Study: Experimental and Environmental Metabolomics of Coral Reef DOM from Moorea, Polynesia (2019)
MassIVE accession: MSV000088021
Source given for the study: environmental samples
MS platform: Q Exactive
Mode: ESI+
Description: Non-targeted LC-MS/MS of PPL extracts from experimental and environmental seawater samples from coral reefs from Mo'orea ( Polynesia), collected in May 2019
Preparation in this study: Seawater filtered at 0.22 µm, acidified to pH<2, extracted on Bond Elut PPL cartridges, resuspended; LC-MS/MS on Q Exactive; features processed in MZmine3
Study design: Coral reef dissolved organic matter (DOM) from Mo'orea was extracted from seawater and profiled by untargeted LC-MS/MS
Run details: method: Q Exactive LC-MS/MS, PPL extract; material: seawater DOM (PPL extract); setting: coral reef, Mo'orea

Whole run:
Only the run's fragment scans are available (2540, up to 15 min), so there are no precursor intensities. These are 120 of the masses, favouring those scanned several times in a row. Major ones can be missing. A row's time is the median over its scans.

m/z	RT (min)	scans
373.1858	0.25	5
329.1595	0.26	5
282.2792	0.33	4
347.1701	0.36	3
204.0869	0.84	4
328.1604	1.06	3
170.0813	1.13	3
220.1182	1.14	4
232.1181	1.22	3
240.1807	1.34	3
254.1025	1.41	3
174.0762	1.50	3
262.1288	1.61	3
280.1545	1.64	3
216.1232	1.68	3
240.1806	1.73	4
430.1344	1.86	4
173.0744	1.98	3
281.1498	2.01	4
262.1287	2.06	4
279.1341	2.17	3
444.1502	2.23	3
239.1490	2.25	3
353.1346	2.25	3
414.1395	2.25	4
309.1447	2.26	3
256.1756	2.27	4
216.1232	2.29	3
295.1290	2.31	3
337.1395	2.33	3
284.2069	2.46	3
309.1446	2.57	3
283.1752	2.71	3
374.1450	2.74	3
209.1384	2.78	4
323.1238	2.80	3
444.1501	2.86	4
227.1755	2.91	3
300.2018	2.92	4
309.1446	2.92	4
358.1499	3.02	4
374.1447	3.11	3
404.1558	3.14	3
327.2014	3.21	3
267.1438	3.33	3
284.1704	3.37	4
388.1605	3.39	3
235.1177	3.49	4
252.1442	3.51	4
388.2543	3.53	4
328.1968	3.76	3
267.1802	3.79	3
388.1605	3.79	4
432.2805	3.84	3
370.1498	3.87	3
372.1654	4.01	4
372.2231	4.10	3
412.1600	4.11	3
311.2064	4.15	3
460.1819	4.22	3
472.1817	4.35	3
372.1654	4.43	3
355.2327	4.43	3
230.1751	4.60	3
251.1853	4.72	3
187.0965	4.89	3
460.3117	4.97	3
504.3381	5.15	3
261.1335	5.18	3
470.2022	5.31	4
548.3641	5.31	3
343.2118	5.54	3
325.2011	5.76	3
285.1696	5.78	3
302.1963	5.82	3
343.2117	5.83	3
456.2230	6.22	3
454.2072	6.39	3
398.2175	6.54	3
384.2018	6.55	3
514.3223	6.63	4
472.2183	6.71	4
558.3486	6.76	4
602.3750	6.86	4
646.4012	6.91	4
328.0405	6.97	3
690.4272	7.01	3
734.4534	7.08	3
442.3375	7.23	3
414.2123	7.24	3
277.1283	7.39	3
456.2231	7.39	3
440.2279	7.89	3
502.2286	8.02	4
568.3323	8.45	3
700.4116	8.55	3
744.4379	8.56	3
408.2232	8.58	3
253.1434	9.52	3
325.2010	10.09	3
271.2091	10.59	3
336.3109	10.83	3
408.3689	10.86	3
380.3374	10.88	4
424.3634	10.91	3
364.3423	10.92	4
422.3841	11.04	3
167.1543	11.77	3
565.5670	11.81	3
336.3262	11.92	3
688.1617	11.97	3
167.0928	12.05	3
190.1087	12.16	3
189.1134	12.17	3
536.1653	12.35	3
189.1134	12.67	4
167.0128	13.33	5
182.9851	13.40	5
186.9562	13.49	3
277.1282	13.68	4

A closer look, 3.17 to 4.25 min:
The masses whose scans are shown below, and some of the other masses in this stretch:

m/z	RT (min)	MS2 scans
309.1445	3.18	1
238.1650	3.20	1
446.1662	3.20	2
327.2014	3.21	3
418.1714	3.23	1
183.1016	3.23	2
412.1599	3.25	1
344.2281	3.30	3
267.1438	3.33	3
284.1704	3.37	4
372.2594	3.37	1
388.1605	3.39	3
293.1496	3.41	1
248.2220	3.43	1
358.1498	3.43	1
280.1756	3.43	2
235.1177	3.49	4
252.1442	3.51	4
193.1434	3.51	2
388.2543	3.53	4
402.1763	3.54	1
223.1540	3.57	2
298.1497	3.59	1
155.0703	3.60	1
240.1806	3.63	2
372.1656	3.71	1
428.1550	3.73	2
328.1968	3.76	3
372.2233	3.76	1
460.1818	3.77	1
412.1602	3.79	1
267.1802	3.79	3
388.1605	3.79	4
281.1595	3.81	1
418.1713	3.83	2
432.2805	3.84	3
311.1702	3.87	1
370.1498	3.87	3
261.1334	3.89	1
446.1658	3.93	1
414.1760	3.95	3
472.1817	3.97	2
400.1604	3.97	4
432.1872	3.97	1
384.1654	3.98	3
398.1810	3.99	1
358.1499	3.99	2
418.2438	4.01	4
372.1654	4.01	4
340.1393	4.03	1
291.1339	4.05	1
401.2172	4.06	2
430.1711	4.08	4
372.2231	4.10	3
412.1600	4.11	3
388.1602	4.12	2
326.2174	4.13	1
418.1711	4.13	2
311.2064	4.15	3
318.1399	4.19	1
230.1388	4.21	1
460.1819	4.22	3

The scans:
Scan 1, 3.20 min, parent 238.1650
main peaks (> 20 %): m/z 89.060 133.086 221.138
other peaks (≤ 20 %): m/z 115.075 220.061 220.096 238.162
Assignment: Ion formula C10H24NO5+; adduct and structure open. (p = 1.00). Likely class: Organooxygen compounds.
Peak formulas, by exact mass:
  89.060: C4H9O2+
  115.075: C6H11O2+
  133.086: C6H13O3+
  221.138: C10H21O5+ (loss of NH3)

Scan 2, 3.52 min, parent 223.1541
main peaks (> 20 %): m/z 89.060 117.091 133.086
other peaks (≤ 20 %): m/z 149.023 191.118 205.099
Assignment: Tentatively 3,6,9,12-Tetraoxatetradecan-1-ol, CCOCCOCCOCCOCCO (C10H22O5, [M+H]+). (p = 0.57).
Peak formulas, by exact mass:
  89.060: C4H9O2+
  117.091: C6H13O2+
  133.086: C6H13O3+ (loss of C4H10O2)
Chance of each structure for C10H22O5 [M+H]+:
  3,6,9,12-Tetraoxatetradecan-1-ol, CCOCCOCCOCCOCCO: 0.57
  not listed: 0.43

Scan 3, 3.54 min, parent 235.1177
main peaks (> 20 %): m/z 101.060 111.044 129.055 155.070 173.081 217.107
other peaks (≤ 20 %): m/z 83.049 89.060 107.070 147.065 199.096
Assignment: Tentatively 6-[2-(2-hydroxyethoxy)ethoxy]-6-oxohexanoic acid, O=C(O)CCCCC(=O)OCCOCCO (C10H18O6, [M+H]+). (p = 0.53).
Peak formulas, by exact mass:
  83.049: C5H7O+
  89.060: C4H9O2+
  101.060: C5H9O2+
  107.070: C4H11O3+
  111.044: C6H7O2+
  129.055: C6H9O3+
  147.065: C6H11O4+ (loss of C4H8O2)
  155.070: C8H11O3+
  173.081: C8H13O4+ (loss of C2H6O2)
  199.096: C10H15O4+ (loss of 2 H2O)
  217.107: C10H17O5+ (loss of H2O)
Chance of each structure for C10H18O6 [M+H]+:
  6-[2-(2-hydroxyethoxy)ethoxy]-6-oxohexanoic acid, O=C(O)CCCCC(=O)OCCOCCO: 0.53
  bis(2-hydroxyethyl) hexanedioate, O=C(CCCCC(=O)OCCO)OCCO: 0.18
  not listed: 0.29

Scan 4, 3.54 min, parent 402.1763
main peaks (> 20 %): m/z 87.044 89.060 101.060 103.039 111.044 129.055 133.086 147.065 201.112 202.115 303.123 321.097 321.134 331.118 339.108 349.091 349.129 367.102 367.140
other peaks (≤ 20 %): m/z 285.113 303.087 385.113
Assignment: C18H28NO9+; most likely C18H24O9 as [M+NH4]+. No structure assigned. This scan alone may not settle the call. (p = 0.90).
Peak formulas, by exact mass:
  87.044: C4H7O2+
  89.060: C4H9O2+
  101.060: C5H9O2+
  103.039: C4H7O3+
  111.044: C6H7O2+
  129.055: C6H9O3+
  133.086: C6H13O3+
  147.065: C6H11O4+
  201.112: C10H17O4+
  285.113: C17H17O4+
  303.087: C16H15O6+
  303.123: C17H19O5+
  321.097: C16H17O7+
  321.134: C17H21O6+
  331.118: C18H19O6+
  339.108: C16H19O8+
  349.129: C18H21O7+ (loss of 2 H2O + NH3)
  367.140: C18H23O8+ (loss of H2O + NH3)

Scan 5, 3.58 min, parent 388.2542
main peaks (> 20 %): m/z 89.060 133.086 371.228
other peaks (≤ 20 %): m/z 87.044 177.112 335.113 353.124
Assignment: [M+NH4]+ of C16H34O9, probably Octaethylene glycol, OCCOCCOCCOCCOCCOCCOCCOCCO. (p = 0.89).
Peak formulas, by exact mass:
  87.044: C4H7O2+
  89.060: C4H9O2+ (*CCOCCO)
  133.086: C6H13O3+ (*CCOCCOCCO)
  177.112: C8H17O4+ (*CCOCCOCCOCCO)
  371.228: C16H35O9+ (loss of NH3)
Chance of each structure for C16H34O9 [M+NH4]+:
  Octaethylene glycol, OCCOCCOCCOCCOCCOCCOCCOCCO: 0.89
  not listed: 0.11

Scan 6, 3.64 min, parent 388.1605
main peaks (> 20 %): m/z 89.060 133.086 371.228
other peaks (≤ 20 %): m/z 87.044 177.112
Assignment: C17H26NO9+; most likely C17H22O9 as [M+NH4]+. No structure assigned. (p = 0.87).
Peak formulas, by exact mass:
  87.044: C4H7O2+
  89.060: C4H9O2+
  133.086: C6H13O3+
  177.112: C8H17O4+

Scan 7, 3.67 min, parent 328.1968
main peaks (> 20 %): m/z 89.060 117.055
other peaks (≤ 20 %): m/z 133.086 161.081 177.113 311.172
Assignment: [M+NH4]+ of C13H26O8; a weak lead is COC(=O)COCCOCCOCCOCCOCCO or something close to it. (p = 0.52).
Peak formulas, by exact mass:
  89.060: C4H9O2+
  117.055: C5H9O3+
  133.086: C6H13O3+
  161.081: C7H13O4+
  177.113: C8H17O4+
Chance of each structure for C13H26O8 [M+NH4]+:
  COC(=O)COCCOCCOCCOCCOCCO: 0.24
  not listed: 0.76

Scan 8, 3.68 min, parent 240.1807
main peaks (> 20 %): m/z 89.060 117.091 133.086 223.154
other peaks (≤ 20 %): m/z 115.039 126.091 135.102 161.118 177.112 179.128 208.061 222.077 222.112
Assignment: Comes out with scan 2, and the two masses fit one molecule, C10H22O5, as [M+H]+ there and [M+NH4]+ here. Tentatively 3,6,9,12-Tetraoxatetradecan-1-ol, CCOCCOCCOCCOCCO (C10H22O5, [M+NH4]+). (p = 0.67).
Peak formulas, by exact mass:
  89.060: C4H9O2+
  115.039: C5H7O3+
  117.091: C6H13O2+
  135.102: C6H15O3+
  161.118: C8H17O3+
  177.112: C8H17O4+
  179.128: C8H19O4+ (loss of C2H7NO)
  223.154: C10H23O5+ (loss of NH3)
Chance of each structure for C10H22O5 [M+NH4]+:
  3,6,9,12-Tetraoxatetradecan-1-ol, CCOCCOCCOCCOCCO: 0.67
  not listed: 0.33

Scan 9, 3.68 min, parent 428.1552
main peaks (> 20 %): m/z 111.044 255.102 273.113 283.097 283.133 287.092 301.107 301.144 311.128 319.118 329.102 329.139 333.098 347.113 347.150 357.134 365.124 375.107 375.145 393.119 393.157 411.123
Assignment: C19H26NO10+; most likely C19H22O10 as [M+NH4]+. No structure assigned. (p = 0.89).
Peak formulas, by exact mass:
  111.044: C6H7O2+
  255.102: C16H15O3+
  273.113: C16H17O4+
  283.097: C17H15O4+
  283.133: C18H19O3+
  287.092: C16H15O5+
  301.107: C17H17O5+
  301.144: C18H21O4+
  319.118: C17H19O6+
  329.102: C18H17O6+
  333.098: C17H17O7+
  347.113: C18H19O7+
  365.124: C18H21O8+ (loss of CH5NO2)
  375.107: C19H19O8+ (loss of 2 H2O + NH3)
  393.119: C19H21O9+ (loss of H2O + NH3)

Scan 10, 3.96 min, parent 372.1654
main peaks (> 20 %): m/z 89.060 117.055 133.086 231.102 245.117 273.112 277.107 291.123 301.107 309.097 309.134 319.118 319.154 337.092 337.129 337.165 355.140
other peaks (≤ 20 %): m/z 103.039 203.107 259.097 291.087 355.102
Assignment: Ion formula C17H26NO8+; adduct and structure open. (p = 1.00).
Peak formulas, by exact mass:
  89.060: C4H9O2+
  103.039: C4H7O3+
  117.055: C5H9O3+
  133.086: C6H13O3+
  203.107: C13H15O2+
  231.102: C14H15O3+
  245.117: C15H17O3+
  259.097: C15H15O4+
  273.112: C16H17O4+
  277.107: C15H17O5+
  291.087: C15H15O6+
  291.123: C16H19O5+
  301.107: C17H17O5+
  309.097: C15H17O7+
  309.134: C16H21O6+ (loss of CH5NO2)
  319.118: C17H19O6+ (loss of 2 H2O + NH3)
  337.129: C17H21O7+ (loss of H2O + NH3)
  355.140: C17H23O8+ (loss of NH3)

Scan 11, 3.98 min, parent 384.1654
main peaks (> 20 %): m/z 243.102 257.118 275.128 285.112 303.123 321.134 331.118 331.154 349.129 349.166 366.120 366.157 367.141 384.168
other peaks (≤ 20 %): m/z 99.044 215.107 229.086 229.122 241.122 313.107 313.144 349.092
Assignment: C18H26NO8+; most likely C18H22O8 as [M+NH4]+. No structure assigned. (p = 0.98).
Peak formulas, by exact mass:
  99.044: C5H7O2+
  215.107: C14H15O2+
  229.122: C15H17O2+
  241.122: C16H17O2+
  243.102: C15H15O3+
  257.118: C16H17O3+
  275.128: C16H19O4+
  285.112: C17H17O4+
  303.123: C17H19O5+
  313.107: C18H17O5+
  321.134: C17H21O6+ (loss of CH5NO2)
  331.118: C18H19O6+ (loss of 2 H2O + NH3)
  349.129: C18H21O7+ (loss of H2O + NH3)
  384.168: C18H26NO8+ precursor

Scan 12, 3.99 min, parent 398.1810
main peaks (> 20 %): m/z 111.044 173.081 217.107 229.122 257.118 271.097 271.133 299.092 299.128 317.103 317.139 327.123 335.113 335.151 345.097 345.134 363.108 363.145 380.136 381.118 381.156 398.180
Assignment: C19H28NO8+; most likely C19H24O8 as [M+NH4]+. No structure assigned. (p = 0.96).
Peak formulas, by exact mass:
  111.044: C6H7O2+
  173.081: C8H13O4+
  217.107: C10H17O5+
  229.122: C15H17O2+
  257.118: C16H17O3+
  271.097: C16H15O4+
  271.133: C17H19O3+
  299.092: C17H15O5+
  299.128: C18H19O4+
  317.103: C17H17O6+
  317.139: C18H21O5+
  327.123: C19H19O5+
  335.113: C17H19O7+
  345.134: C19H21O6+ (loss of 2 H2O + NH3)
  363.145: C19H23O7+ (loss of H2O + NH3)
  398.180: C19H28NO8+ precursor

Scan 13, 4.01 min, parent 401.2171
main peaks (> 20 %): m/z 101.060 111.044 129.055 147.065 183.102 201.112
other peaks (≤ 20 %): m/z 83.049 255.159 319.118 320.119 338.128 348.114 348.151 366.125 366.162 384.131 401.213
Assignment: Ion formula C20H33O8+; adduct and structure open. (p = 1.00).
Peak formulas, by exact mass:
  83.049: C5H7O+
  101.060: C5H9O2+
  111.044: C6H7O2+
  129.055: C6H9O3+
  147.065: C6H11O4+
  183.102: C10H15O3+
  201.112: C10H17O4+
  255.159: C14H23O4+
  401.213: C20H33O8+ precursor

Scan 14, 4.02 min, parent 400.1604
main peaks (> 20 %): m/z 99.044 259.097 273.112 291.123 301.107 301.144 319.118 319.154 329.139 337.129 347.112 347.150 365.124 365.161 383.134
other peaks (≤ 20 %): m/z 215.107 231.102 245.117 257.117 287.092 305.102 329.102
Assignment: C18H26NO9+; most likely C18H22O9 as [M+NH4]+. No structure assigned. (p = 0.99).
Peak formulas, by exact mass:
  99.044: C5H7O2+
  215.107: C14H15O2+
  231.102: C14H15O3+
  245.117: C15H17O3+
  257.117: C16H17O3+
  259.097: C15H15O4+
  273.112: C16H17O4+
  287.092: C16H15O5+
  291.123: C16H19O5+
  301.107: C17H17O5+
  305.102: C16H17O6+
  319.118: C17H19O6+
  329.102: C18H17O6+
  337.129: C17H21O7+ (loss of CH5NO2)
  347.112: C18H19O7+ (loss of 2 H2O + NH3)
  365.124: C18H21O8+ (loss of H2O + NH3)
  383.134: C18H23O9+ (loss of NH3)

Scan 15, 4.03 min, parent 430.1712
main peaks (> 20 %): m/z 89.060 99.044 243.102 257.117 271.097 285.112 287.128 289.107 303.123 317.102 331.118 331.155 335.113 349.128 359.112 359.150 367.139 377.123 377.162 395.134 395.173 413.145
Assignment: C19H28NO10+; most likely C19H24O10 as [M+NH4]+. No structure assigned. (p = 0.97).
Peak formulas, by exact mass:
  89.060: C4H9O2+
  99.044: C5H7O2+
  257.117: C16H17O3+
  271.097: C16H15O4+
  285.112: C17H17O4+
  287.128: C17H19O4+
  289.107: C16H17O5+
  303.123: C17H19O5+
  317.102: C17H17O6+
  331.118: C18H19O6+
  335.113: C17H19O7+
  349.128: C18H21O7+
  359.112: C19H19O7+
  367.139: C18H23O8+ (loss of CH5NO2)
  377.123: C19H21O8+ (loss of 2 H2O + NH3)
  395.134: C19H23O9+ (loss of H2O + NH3)
  413.145: C19H25O10+ (loss of NH3)

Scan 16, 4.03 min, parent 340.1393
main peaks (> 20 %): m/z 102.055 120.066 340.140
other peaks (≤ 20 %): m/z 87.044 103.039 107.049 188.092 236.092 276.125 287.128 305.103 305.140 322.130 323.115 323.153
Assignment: Ion formula C16H22NO7+; adduct and structure open. (p = 1.00).
Peak formulas, by exact mass:
  87.044: C4H7O2+
  102.055: C4H8NO2+
  103.039: C4H7O3+
  107.049: C7H7O+
  120.066: C4H10NO3+
  188.092: C8H14NO4+
  236.092: C12H14NO4+
  305.103: C16H17O6+ (loss of H2O + NH3)
  340.140: C16H22NO7+ precursor

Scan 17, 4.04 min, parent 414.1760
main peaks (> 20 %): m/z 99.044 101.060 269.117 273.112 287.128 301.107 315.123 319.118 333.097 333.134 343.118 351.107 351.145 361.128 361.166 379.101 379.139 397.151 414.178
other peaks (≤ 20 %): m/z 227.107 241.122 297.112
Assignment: C19H28NO9+; most likely C19H24O9 as [M+NH4]+. No structure assigned. (p = 0.97).
Peak formulas, by exact mass:
  99.044: C5H7O2+
  101.060: C5H9O2+
  227.107: C15H15O2+
  241.122: C16H17O2+
  269.117: C17H17O3+
  273.112: C16H17O4+
  287.128: C17H19O4+
  297.112: C18H17O4+
  301.107: C17H17O5+
  315.123: C18H19O5+
  319.118: C17H19O6+
  333.097: C17H17O7+
  333.134: C18H21O6+
  343.118: C19H19O6+
  351.107: C17H19O8+
  351.145: C18H23O7+ (loss of CH5NO2)
  361.128: C19H21O7+ (loss of 2 H2O + NH3)
  379.139: C19H23O8+ (loss of H2O + NH3)
  397.151: C19H25O9+ (loss of NH3)
  414.178: C19H28NO9+ precursor

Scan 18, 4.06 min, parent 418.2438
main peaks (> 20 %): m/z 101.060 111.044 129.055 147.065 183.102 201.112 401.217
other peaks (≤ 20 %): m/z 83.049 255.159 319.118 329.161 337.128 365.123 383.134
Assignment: Ion formula C20H36NO8+; adduct and structure open. (p = 1.00).
Peak formulas, by exact mass:
  83.049: C5H7O+
  101.060: C5H9O2+
  111.044: C6H7O2+
  129.055: C6H9O3+
  147.065: C6H11O4+
  183.102: C10H15O3+
  201.112: C10H17O4+
  255.159: C14H23O4+
  329.161: C16H25O7+ (loss of C4H11NO)
  401.217: C20H33O8+ (loss of NH3)

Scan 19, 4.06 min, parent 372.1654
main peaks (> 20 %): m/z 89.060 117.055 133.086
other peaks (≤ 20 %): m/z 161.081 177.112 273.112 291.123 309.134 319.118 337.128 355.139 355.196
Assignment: C17H26NO8+; most likely C17H22O8 as [M+NH4]+. No structure assigned. (p = 0.90).
Peak formulas, by exact mass:
  89.060: C4H9O2+
  117.055: C5H9O3+
  133.086: C6H13O3+
  161.081: C7H13O4+
  177.112: C8H17O4+
  273.112: C16H17O4+
  291.123: C16H19O5+
  309.134: C16H21O6+ (loss of CH5NO2)
  319.118: C17H19O6+ (loss of 2 H2O + NH3)
  337.128: C17H21O7+ (loss of H2O + NH3)
  355.139: C17H23O8+ (loss of NH3)

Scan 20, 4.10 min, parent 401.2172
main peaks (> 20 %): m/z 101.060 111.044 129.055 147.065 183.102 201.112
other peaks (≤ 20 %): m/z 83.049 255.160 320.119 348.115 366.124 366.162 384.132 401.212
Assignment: Ion formula C20H33O8+; adduct and structure open. (p = 1.00).
Peak formulas, by exact mass:
  83.049: C5H7O+
  101.060: C5H9O2+
  111.044: C6H7O2+
  129.055: C6H9O3+
  147.065: C6H11O4+
  183.102: C10H15O3+
  201.112: C10H17O4+
  255.160: C14H23O4+

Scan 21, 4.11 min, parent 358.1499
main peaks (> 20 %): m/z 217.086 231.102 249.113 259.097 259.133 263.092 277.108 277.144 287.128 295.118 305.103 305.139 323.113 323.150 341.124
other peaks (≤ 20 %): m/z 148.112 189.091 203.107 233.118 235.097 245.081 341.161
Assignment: Ion formula C16H24NO8+; adduct and structure open. (p = 1.00).
Peak formulas, by exact mass:
  189.091: C12H13O2+
  203.107: C13H15O2+
  217.086: C13H13O3+
  231.102: C14H15O3+
  233.118: C14H17O3+
  235.097: C13H15O4+
  245.081: C14H13O4+
  249.113: C14H17O4+
  259.097: C15H15O4+
  263.092: C14H15O5+
  277.108: C15H17O5+
  295.118: C15H19O6+ (loss of CH5NO2)
  305.103: C16H17O6+ (loss of 2 H2O + NH3)
  323.113: C16H19O7+ (loss of H2O + NH3)
  341.124: C16H21O8+ (loss of NH3)

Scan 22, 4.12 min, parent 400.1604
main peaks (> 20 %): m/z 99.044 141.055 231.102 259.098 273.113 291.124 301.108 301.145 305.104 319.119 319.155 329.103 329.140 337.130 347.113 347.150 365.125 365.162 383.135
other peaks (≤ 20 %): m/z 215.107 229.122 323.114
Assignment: C18H26NO9+; most likely C18H22O9 as [M+NH4]+. No structure assigned. (p = 0.98).
Peak formulas, by exact mass:
  99.044: C5H7O2+
  141.055: C7H9O3+
  215.107: C14H15O2+
  229.122: C15H17O2+
  231.102: C14H15O3+
  259.098: C15H15O4+
  273.113: C16H17O4+
  301.108: C17H17O5+
  319.119: C17H19O6+
  329.103: C18H17O6+
  347.113: C18H19O7+ (loss of 2 H2O + NH3)
  365.125: C18H21O8+ (loss of H2O + NH3)
  383.135: C18H23O9+ (loss of NH3)

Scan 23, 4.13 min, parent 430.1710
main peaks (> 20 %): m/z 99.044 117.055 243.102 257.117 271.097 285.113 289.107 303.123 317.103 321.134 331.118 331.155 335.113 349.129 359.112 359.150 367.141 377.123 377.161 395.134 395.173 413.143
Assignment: C19H28NO10+; most likely C19H24O10 as [M+NH4]+. No structure assigned. (p = 0.97).
Peak formulas, by exact mass:
  99.044: C5H7O2+
  117.055: C5H9O3+
  257.117: C16H17O3+
  271.097: C16H15O4+
  285.113: C17H17O4+
  289.107: C16H17O5+
  303.123: C17H19O5+
  317.103: C17H17O6+
  321.134: C17H21O6+
  331.118: C18H19O6+
  335.113: C17H19O7+
  349.129: C18H21O7+
  359.112: C19H19O7+
  377.123: C19H21O8+ (loss of 2 H2O + NH3)
  395.134: C19H23O9+ (loss of H2O + NH3)
  413.143: C19H25O10+ (loss of NH3)

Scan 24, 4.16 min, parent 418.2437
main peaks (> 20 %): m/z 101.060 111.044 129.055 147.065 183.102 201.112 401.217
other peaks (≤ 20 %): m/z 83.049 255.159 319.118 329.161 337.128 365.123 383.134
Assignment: Ion formula C20H36NO8+; adduct and structure open. (p = 1.00).
Peak formulas, by exact mass:
  83.049: C5H7O+
  101.060: C5H9O2+
  111.044: C6H7O2+
  129.055: C6H9O3+
  147.065: C6H11O4+
  183.102: C10H15O3+
  201.112: C10H17O4+
  255.159: C14H23O4+
  329.161: C16H25O7+ (loss of C4H11NO)
  401.217: C20H33O8+ (loss of NH3)

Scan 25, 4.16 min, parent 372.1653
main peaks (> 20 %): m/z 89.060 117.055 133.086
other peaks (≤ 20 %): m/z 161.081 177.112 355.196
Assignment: Ion formula probably C17H26NO8+. (p = 0.81).
Peak formulas, by exact mass:
  89.060: C4H9O2+
  117.055: C5H9O3+
  133.086: C6H13O3+
  161.081: C7H13O4+
  177.112: C8H17O4+

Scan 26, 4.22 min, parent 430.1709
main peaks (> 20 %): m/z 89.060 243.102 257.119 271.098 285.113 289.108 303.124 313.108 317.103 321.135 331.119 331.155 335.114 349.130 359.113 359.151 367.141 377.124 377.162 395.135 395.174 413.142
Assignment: C19H28NO10+; most likely C19H24O10 as [M+NH4]+. No structure assigned. (p = 0.98).
Peak formulas, by exact mass:
  89.060: C4H9O2+
  303.124: C17H19O5+
  313.108: C18H17O5+
  317.103: C17H17O6+
  321.135: C17H21O6+
  331.119: C18H19O6+
  335.114: C17H19O7+
  359.113: C19H19O7+
  377.124: C19H21O8+ (loss of 2 H2O + NH3)
  395.135: C19H23O9+ (loss of H2O + NH3)

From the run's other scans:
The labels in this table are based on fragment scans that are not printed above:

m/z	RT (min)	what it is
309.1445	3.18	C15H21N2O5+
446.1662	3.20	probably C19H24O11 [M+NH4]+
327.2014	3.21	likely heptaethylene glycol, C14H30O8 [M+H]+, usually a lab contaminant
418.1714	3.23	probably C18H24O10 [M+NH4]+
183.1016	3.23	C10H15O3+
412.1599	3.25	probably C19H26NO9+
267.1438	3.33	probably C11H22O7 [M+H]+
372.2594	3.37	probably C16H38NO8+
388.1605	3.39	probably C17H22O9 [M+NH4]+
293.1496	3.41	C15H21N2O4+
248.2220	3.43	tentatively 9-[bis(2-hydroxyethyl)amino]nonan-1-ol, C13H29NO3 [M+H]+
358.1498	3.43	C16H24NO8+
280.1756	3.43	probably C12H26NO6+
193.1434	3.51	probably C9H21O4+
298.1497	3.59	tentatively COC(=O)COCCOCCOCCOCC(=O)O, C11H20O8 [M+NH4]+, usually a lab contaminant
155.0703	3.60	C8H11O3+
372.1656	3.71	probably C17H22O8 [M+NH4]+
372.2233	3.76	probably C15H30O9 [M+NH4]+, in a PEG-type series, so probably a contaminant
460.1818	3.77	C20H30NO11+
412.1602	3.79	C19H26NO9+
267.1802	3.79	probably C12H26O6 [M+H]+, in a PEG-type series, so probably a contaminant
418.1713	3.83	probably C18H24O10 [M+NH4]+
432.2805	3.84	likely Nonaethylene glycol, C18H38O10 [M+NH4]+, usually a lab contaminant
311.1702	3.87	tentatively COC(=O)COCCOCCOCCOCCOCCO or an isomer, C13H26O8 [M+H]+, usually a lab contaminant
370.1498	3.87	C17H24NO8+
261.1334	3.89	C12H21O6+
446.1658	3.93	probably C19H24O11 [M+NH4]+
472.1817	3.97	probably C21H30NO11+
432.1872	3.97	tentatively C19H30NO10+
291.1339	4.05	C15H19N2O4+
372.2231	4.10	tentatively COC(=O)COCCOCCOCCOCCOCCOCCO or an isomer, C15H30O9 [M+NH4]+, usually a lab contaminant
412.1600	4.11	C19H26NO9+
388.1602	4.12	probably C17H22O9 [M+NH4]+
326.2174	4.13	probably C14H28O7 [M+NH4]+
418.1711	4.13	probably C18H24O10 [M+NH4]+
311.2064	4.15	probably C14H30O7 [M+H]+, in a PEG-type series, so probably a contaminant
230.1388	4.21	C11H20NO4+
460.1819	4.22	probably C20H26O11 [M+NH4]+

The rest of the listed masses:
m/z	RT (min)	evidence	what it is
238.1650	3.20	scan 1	C10H24NO5+
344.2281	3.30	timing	probably [M+NH4]+ of the molecule that gives 327.2014 (likely heptaethylene glycol), usually a lab contaminant
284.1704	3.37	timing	probably [M+NH4]+ of the molecule that gives 267.1438 (C11H22O7)
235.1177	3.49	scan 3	tentatively 6-[2-(2-hydroxyethoxy)ethoxy]-6-oxohexanoic acid, C10H18O6 [M+H]+, usually a lab contaminant
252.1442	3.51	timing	probably [M+NH4]+ of the molecule that gives 235.1177 (C10H18O6), usually a lab contaminant
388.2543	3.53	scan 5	likely Octaethylene glycol, C16H34O9 [M+NH4]+, usually a lab contaminant
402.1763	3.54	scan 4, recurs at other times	probably C18H24O9 [M+NH4]+ (perhaps background, or a peak's tail)
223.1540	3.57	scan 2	tentatively 3,6,9,12-Tetraoxatetradecan-1-ol, C10H22O5 [M+H]+, usually a lab contaminant
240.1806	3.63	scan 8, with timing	probably [M+NH4]+ of the molecule that gives 223.1540 (tentatively 3,6,9,12-Tetraoxatetradecan-1-ol), usually a lab contaminant
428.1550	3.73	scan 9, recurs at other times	probably C19H22O10 [M+NH4]+ (perhaps background, or a peak's tail)
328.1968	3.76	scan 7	tentatively COC(=O)COCCOCCOCCOCCOCCO or an isomer, C13H26O8 [M+NH4]+, usually a lab contaminant
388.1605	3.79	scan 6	probably C17H22O9 [M+NH4]+
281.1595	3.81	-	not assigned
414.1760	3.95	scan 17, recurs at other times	probably C19H24O9 [M+NH4]+ (perhaps background, or a peak's tail)
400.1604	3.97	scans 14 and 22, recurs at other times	probably C18H22O9 [M+NH4]+ (perhaps background, or a peak's tail)
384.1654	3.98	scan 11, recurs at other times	probably C18H22O8 [M+NH4]+ (perhaps background, or a peak's tail)
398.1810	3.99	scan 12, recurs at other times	probably C19H24O8 [M+NH4]+ (perhaps background, or a peak's tail)
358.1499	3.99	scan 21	C16H24NO8+
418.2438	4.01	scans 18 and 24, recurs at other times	C20H36NO8+ (perhaps background, or a peak's tail)
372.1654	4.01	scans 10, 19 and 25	probably C17H22O8 [M+NH4]+
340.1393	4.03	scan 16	C16H22NO7+
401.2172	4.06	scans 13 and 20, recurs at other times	C20H33O8+ (perhaps background, or a peak's tail)
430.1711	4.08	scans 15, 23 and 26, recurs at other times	probably C19H24O10 [M+NH4]+ (perhaps background, or a peak's tail)
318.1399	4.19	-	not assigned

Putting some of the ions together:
- At 3.21 min, 2 masses probably come from one molecule, likely heptaethylene glycol (C14H30O8), usually a lab contaminant: 327.2014 [M+H]+ and 344.2281 [M+NH4]+.
- At 3.33 min, 2 masses probably come from one molecule, C11H22O7: 267.1438 [M+H]+ and 284.1704 [M+NH4]+.
- At 3.49 min, 2 masses probably come from one molecule, tentatively 6-[2-(2-hydroxyethoxy)ethoxy]-6-oxohexanoic acid (C10H18O6), usually a lab contaminant: 235.1177 [M+H]+ and 252.1442 [M+NH4]+.
- At 3.57 min, 2 masses probably come from one molecule, tentatively 3,6,9,12-Tetraoxatetradecan-1-ol (C10H22O5), usually a lab contaminant: 223.1540 [M+H]+ and 240.1806 [M+NH4]+.